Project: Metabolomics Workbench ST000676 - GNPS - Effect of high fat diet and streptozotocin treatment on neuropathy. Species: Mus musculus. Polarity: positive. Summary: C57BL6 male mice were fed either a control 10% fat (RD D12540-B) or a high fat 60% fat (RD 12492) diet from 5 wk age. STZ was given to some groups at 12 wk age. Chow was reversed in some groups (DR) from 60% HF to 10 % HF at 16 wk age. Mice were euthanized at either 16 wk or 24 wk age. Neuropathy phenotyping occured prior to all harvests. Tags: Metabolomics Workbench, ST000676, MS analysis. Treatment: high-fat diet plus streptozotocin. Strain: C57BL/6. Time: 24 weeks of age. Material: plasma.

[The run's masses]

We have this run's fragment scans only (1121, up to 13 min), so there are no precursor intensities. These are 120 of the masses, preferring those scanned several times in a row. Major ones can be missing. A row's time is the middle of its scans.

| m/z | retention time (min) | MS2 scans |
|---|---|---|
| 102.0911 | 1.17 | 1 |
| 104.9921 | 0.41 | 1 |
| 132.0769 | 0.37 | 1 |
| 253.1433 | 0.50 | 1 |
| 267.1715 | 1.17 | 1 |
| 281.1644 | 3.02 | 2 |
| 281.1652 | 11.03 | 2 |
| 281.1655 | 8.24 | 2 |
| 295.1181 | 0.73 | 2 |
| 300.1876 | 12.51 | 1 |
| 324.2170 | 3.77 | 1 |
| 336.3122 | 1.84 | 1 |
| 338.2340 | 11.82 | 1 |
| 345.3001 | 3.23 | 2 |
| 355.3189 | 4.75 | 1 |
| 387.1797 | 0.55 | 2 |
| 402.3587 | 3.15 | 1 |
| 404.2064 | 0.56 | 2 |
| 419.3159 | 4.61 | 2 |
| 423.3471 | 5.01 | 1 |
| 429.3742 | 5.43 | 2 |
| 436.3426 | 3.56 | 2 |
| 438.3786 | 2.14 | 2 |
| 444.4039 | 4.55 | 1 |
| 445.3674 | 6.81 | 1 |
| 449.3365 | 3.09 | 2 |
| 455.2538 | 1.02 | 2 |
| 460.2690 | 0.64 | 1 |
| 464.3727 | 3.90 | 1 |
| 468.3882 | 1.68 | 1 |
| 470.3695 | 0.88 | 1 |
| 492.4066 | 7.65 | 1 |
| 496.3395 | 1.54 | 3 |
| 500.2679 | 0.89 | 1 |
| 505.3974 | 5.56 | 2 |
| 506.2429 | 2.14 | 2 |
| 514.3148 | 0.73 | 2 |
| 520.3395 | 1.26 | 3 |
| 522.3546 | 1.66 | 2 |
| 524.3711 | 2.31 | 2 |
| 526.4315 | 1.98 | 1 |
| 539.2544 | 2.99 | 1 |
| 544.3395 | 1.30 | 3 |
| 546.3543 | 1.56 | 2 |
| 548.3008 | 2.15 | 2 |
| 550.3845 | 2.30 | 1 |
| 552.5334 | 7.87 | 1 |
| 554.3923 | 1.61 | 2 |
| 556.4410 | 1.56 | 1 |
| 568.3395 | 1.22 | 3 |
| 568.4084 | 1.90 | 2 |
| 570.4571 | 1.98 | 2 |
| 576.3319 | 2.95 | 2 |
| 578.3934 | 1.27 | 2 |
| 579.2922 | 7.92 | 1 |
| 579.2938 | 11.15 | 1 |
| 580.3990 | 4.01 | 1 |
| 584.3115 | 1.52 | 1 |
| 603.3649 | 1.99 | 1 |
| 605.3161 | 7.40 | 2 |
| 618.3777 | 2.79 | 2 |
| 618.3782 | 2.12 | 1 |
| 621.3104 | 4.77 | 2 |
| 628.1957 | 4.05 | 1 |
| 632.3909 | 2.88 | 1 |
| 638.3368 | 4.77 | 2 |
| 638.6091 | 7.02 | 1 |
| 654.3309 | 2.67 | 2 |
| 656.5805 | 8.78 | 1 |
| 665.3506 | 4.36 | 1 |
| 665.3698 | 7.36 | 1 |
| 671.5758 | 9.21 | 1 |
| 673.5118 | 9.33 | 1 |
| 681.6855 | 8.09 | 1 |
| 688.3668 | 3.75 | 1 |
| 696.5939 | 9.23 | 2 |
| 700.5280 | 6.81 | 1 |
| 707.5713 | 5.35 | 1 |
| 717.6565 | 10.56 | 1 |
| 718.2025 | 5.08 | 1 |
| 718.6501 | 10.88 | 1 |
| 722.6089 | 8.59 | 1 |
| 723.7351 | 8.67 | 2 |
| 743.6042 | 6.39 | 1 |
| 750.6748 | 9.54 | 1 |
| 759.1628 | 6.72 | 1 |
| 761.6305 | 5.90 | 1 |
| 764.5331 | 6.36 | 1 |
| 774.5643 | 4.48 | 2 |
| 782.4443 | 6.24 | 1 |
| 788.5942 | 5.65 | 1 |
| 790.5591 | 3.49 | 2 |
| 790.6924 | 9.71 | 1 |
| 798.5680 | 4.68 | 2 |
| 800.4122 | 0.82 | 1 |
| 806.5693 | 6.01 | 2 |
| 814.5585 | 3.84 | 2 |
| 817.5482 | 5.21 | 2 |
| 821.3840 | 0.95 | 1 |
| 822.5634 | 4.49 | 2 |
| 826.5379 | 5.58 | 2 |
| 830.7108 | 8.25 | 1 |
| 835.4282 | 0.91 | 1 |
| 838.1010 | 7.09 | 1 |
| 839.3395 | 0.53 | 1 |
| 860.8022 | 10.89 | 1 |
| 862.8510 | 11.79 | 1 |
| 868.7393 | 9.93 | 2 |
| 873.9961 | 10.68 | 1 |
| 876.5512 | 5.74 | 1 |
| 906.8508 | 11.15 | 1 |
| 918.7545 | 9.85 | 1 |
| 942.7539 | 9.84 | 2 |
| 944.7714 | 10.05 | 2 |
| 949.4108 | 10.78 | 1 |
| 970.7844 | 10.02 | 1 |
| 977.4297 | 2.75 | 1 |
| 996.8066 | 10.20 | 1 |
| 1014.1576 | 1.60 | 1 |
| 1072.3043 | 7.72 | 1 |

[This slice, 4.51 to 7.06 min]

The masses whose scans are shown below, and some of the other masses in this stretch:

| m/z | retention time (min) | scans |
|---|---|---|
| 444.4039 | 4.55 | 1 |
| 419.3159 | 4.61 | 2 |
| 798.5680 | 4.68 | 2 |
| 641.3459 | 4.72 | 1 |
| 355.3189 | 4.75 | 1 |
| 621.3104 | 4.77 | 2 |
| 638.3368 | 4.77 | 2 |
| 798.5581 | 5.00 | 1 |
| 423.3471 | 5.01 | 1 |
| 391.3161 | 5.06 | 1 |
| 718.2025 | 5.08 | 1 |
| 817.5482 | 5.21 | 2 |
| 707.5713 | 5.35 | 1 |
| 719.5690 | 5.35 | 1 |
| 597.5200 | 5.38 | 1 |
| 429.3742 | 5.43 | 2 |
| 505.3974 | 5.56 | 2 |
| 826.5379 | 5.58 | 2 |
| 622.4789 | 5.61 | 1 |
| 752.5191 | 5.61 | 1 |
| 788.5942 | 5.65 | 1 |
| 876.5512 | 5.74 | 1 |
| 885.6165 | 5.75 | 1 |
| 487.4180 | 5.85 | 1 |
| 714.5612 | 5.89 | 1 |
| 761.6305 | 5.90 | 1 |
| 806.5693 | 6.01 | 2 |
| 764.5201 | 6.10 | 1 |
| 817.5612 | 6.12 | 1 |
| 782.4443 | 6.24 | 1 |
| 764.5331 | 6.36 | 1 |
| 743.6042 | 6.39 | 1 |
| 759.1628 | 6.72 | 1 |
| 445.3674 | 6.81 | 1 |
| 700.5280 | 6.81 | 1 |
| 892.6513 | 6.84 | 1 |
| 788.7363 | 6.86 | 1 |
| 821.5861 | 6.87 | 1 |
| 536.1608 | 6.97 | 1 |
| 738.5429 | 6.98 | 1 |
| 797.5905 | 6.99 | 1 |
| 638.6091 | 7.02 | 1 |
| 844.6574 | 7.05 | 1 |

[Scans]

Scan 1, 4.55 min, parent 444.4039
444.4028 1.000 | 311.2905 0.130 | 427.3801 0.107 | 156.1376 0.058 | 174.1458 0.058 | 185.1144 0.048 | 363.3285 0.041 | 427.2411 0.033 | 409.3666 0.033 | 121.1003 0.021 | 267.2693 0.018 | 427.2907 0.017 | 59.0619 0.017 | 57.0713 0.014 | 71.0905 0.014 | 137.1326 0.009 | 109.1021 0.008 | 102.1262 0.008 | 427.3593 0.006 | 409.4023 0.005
Ion formula probably C26H54NO4+. This scan alone may not settle the call.

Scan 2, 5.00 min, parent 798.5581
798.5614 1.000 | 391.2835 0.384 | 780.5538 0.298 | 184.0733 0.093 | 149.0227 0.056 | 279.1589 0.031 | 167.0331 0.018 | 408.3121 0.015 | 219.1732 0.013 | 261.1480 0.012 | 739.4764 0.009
Likely formula C44H80NO9P ([M+H]+, ion C44H81NO9P+). Estimated probability 0.89. Class: Glycerophospholipids.
Peak assignments:
- 798.5614: C44H81NO9P+ (precursor)
- 780.5538: C44H79NO8P+ (H2O lost)
- 391.2835: C24H39O4+
- 279.1589: C16H23O4+
- 184.0733: C5H15NO4P+
- 167.0331: C8H7O4+
- 149.0227: C8H5O3+

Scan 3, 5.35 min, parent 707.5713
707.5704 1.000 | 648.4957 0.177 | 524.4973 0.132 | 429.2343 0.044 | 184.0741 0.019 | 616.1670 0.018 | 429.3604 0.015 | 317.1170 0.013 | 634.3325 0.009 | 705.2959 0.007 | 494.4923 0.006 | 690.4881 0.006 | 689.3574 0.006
Precursor loses C3H9N to 648.4957. Tentative formulas, best first: C38H80N2O7P+ 0.35. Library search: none.

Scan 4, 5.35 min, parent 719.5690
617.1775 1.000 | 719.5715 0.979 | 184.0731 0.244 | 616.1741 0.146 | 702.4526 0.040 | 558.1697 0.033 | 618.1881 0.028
Ion formula probably C39H80N2O7P+.

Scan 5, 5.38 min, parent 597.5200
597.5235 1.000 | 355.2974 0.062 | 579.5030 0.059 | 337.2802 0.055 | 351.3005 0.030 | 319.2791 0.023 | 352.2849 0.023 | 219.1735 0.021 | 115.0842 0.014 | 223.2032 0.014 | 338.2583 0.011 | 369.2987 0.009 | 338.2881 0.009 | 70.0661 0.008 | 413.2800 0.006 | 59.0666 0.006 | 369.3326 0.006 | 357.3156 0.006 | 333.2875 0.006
Likely formula C35H68N2O5 ([M+H]+, ion C35H69N2O5+).

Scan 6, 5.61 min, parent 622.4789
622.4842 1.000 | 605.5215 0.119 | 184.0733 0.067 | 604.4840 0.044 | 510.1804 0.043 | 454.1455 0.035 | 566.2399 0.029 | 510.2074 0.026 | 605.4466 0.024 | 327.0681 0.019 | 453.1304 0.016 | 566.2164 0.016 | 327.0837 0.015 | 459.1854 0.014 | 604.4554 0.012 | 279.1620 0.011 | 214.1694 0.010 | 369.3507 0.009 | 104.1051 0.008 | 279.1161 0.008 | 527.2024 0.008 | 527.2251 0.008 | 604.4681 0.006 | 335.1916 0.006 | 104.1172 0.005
Ion formula probably C33H69NO7P+. This scan alone may not settle the call.

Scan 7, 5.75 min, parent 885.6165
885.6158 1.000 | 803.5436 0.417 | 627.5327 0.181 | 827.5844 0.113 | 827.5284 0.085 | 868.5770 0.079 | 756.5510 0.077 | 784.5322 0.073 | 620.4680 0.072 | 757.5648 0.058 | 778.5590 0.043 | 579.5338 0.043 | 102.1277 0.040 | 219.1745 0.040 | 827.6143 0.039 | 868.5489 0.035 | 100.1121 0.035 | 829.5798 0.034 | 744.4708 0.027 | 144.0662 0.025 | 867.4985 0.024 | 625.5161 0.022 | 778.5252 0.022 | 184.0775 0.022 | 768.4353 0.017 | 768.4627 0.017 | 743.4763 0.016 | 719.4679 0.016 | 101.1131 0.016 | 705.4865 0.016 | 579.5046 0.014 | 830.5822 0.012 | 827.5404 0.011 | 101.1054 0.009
Fragments with one fitting formula: 144.0662 C6H10NO3+, 102.1277 C6H16N+, 100.1121 C6H14N+. Formula: undetermined. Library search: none.

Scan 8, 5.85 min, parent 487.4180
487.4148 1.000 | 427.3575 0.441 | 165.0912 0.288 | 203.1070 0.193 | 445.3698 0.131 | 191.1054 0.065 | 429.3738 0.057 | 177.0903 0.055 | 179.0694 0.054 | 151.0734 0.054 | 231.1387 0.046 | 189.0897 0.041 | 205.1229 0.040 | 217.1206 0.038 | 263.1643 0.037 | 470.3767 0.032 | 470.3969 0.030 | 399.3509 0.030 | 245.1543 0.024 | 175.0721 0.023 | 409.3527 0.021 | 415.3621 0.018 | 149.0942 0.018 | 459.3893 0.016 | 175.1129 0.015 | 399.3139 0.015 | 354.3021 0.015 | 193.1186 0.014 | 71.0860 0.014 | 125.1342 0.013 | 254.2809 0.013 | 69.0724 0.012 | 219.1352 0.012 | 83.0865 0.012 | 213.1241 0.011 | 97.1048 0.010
Ion formula probably C32H55O3+. Estimated probability 0.80. Class: Prenol lipids.
Structure candidates for C32H54O3 [M+H]+, most likely first:
- C=CCOCc1c(O)c(C)c(C)c2c1CCC(C)(CCCC(C)CCCC(C)CCCC(C)C)O2 (0.21)
- Cc1c(C)c2c(c(C)c1OCC1CO1)CCC(C)(CCCC(C)CCCC(C)CCCC(C)C)O2 (0.19)
- Cc1c(C)c2c(c(C)c1O)CC(CC1CO1)C(C)(CCCC(C)CCCC(C)CCCC(C)C)O2 (0.08)
- Cc1c(C)c2c(c(C)c1O)CC(OC1CC1)C(C)(CCCC(C)CCCC(C)CCCC(C)C)O2 (0.06)
- other (0.46)
Peak assignments:
- 487.4148: C32H55O3+ (precursor)
- 445.3698: C29H49O3+ (C3H6 lost)
- 429.3738: C29H49O2+ (C3H6O lost)
- 427.3575: C29H47O2+ (C3H8O lost)
- 263.1643: C16H23O3+
- 245.1543: C16H21O2+
- 231.1387: C15H19O2+
- 205.1229: C13H17O2+
- 203.1070: C13H15O2+
- 179.0694: C10H11O3+
- 177.0903: C11H13O2+
- 165.0912: C10H13O2+

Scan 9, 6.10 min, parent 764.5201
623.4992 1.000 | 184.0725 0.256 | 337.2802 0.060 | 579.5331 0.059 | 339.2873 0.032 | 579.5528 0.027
The ion is C43H75NO8P+.

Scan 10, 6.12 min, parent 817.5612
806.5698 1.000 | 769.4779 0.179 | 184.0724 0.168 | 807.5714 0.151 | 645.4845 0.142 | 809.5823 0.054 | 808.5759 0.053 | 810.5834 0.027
Ion formula probably C45H80NNaO8P+. What was isolated is the M+1 isotope of that ion.

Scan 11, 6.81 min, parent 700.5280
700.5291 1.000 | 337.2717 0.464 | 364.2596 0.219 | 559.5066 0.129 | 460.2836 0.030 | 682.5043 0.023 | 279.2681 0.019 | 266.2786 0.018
Tentatively the lipid PE O-34:3 (C39H74NO7P, [M+H]+). Estimated probability 0.58.
Peak assignments:
- 700.5291: C39H75NO7P+ (precursor)
- 559.5066: C37H67O3+
- 460.2836: C23H43NO6P+
- 364.2596: C18H39NO4P+
- 337.2717: C21H37O3+
- 279.2681: C19H35O+

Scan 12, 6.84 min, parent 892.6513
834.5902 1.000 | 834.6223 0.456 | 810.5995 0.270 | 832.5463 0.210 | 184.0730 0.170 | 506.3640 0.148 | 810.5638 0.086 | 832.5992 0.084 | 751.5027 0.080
Ion formula probably C48H94NO11S+. This scan alone may not settle the call. Estimated probability 0.63.
Peak assignments:
- 832.5992: C45H86NO10S+ (C3H8O lost)
- 810.5995: C47H86O8S+•
- 751.5027: C39H75O11S+

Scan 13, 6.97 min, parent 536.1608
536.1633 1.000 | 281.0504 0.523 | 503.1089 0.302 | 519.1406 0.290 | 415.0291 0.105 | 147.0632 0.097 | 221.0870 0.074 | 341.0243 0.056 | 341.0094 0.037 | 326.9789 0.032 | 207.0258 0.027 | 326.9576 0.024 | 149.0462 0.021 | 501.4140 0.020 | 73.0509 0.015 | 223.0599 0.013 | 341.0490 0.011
Reads as siloxane background ion. Estimated probability 0.95.

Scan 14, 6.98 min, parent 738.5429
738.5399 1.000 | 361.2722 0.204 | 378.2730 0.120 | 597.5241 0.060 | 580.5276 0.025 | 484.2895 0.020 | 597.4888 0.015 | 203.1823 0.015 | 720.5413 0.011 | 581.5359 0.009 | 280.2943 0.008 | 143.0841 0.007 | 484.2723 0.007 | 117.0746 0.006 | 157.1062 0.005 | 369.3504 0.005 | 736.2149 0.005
Likely formula C42H76NO7P ([M+H]+, ion C42H77NO7P+). Estimated probability 0.86. Class: Glycerophospholipids. This scan alone may not settle the call.
Peak assignments:
- 738.5399: C42H77NO7P+ (precursor)
- 597.5241: C40H69O3+
- 597.4888: C39H65O4+
- 580.5276: C36H70NO4+
- 361.2722: C23H37O3+

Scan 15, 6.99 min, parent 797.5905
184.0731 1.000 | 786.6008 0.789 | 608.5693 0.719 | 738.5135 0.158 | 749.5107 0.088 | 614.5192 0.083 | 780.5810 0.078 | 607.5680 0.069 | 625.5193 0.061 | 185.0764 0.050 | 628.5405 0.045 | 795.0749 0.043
Ion formula probably C45H83NO8P+. What was isolated is the M+1 isotope of that ion.

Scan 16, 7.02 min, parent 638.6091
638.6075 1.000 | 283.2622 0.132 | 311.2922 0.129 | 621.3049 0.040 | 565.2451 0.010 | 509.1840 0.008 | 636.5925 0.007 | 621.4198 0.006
Ion formula probably C40H80NO4+.

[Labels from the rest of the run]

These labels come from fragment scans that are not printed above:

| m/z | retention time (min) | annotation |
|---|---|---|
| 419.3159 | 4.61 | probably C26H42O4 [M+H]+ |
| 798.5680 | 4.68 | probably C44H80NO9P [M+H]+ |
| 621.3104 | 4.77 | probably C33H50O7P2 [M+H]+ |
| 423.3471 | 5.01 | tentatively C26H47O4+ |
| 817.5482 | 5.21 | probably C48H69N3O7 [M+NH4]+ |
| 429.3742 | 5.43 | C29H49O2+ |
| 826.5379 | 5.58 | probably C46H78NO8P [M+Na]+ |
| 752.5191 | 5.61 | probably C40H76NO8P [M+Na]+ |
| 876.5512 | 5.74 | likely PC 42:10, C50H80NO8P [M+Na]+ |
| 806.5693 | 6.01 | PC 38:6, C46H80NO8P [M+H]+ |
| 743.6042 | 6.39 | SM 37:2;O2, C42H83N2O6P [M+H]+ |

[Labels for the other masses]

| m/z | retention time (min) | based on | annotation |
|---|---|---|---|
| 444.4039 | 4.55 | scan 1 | tentatively C26H54NO4+ |
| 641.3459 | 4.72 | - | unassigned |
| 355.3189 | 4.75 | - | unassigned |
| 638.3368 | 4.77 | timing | probably [M+NH4]+ of the molecule that gives 621.3104 (C33H50O7P2) |
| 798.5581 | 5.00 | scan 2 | probably C44H80NO9P [M+H]+ |
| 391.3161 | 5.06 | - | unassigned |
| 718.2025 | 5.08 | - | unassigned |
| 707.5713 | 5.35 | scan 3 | unassigned |
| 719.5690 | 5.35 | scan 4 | tentatively C39H80N2O7P+ |
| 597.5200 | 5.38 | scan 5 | probably C35H68N2O5 [M+H]+ |
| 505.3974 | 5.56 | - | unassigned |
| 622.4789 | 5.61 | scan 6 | tentatively C33H69NO7P+ |
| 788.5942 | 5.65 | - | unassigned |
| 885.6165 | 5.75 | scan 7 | unassigned |
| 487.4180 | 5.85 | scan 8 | tentatively C32H55O3+ |
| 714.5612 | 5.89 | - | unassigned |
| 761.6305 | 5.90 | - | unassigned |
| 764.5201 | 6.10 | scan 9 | probably C43H75NO8P+ |
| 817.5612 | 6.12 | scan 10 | perhaps an isotope peak of C45H80NNaO8P+ |
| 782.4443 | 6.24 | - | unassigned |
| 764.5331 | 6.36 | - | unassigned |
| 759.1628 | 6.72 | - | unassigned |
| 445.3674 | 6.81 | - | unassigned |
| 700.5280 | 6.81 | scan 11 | tentatively PE O-34:3, C39H74NO7P [M+H]+ |
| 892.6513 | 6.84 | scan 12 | tentatively C48H94NO11S+ |
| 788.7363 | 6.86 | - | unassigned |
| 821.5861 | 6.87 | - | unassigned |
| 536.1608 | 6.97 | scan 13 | probably a siloxane background ion |
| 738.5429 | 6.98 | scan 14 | probably C42H76NO7P [M+H]+ |
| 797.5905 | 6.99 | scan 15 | perhaps an isotope peak of C45H83NO8P+ |
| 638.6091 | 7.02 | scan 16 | tentatively C40H80NO4+ |
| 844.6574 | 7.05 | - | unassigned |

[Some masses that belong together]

- At 4.77 min, 2 masses probably come from one molecule, C33H50O7P2: 621.3104 [M+H]+ and 638.3368 [M+NH4]+.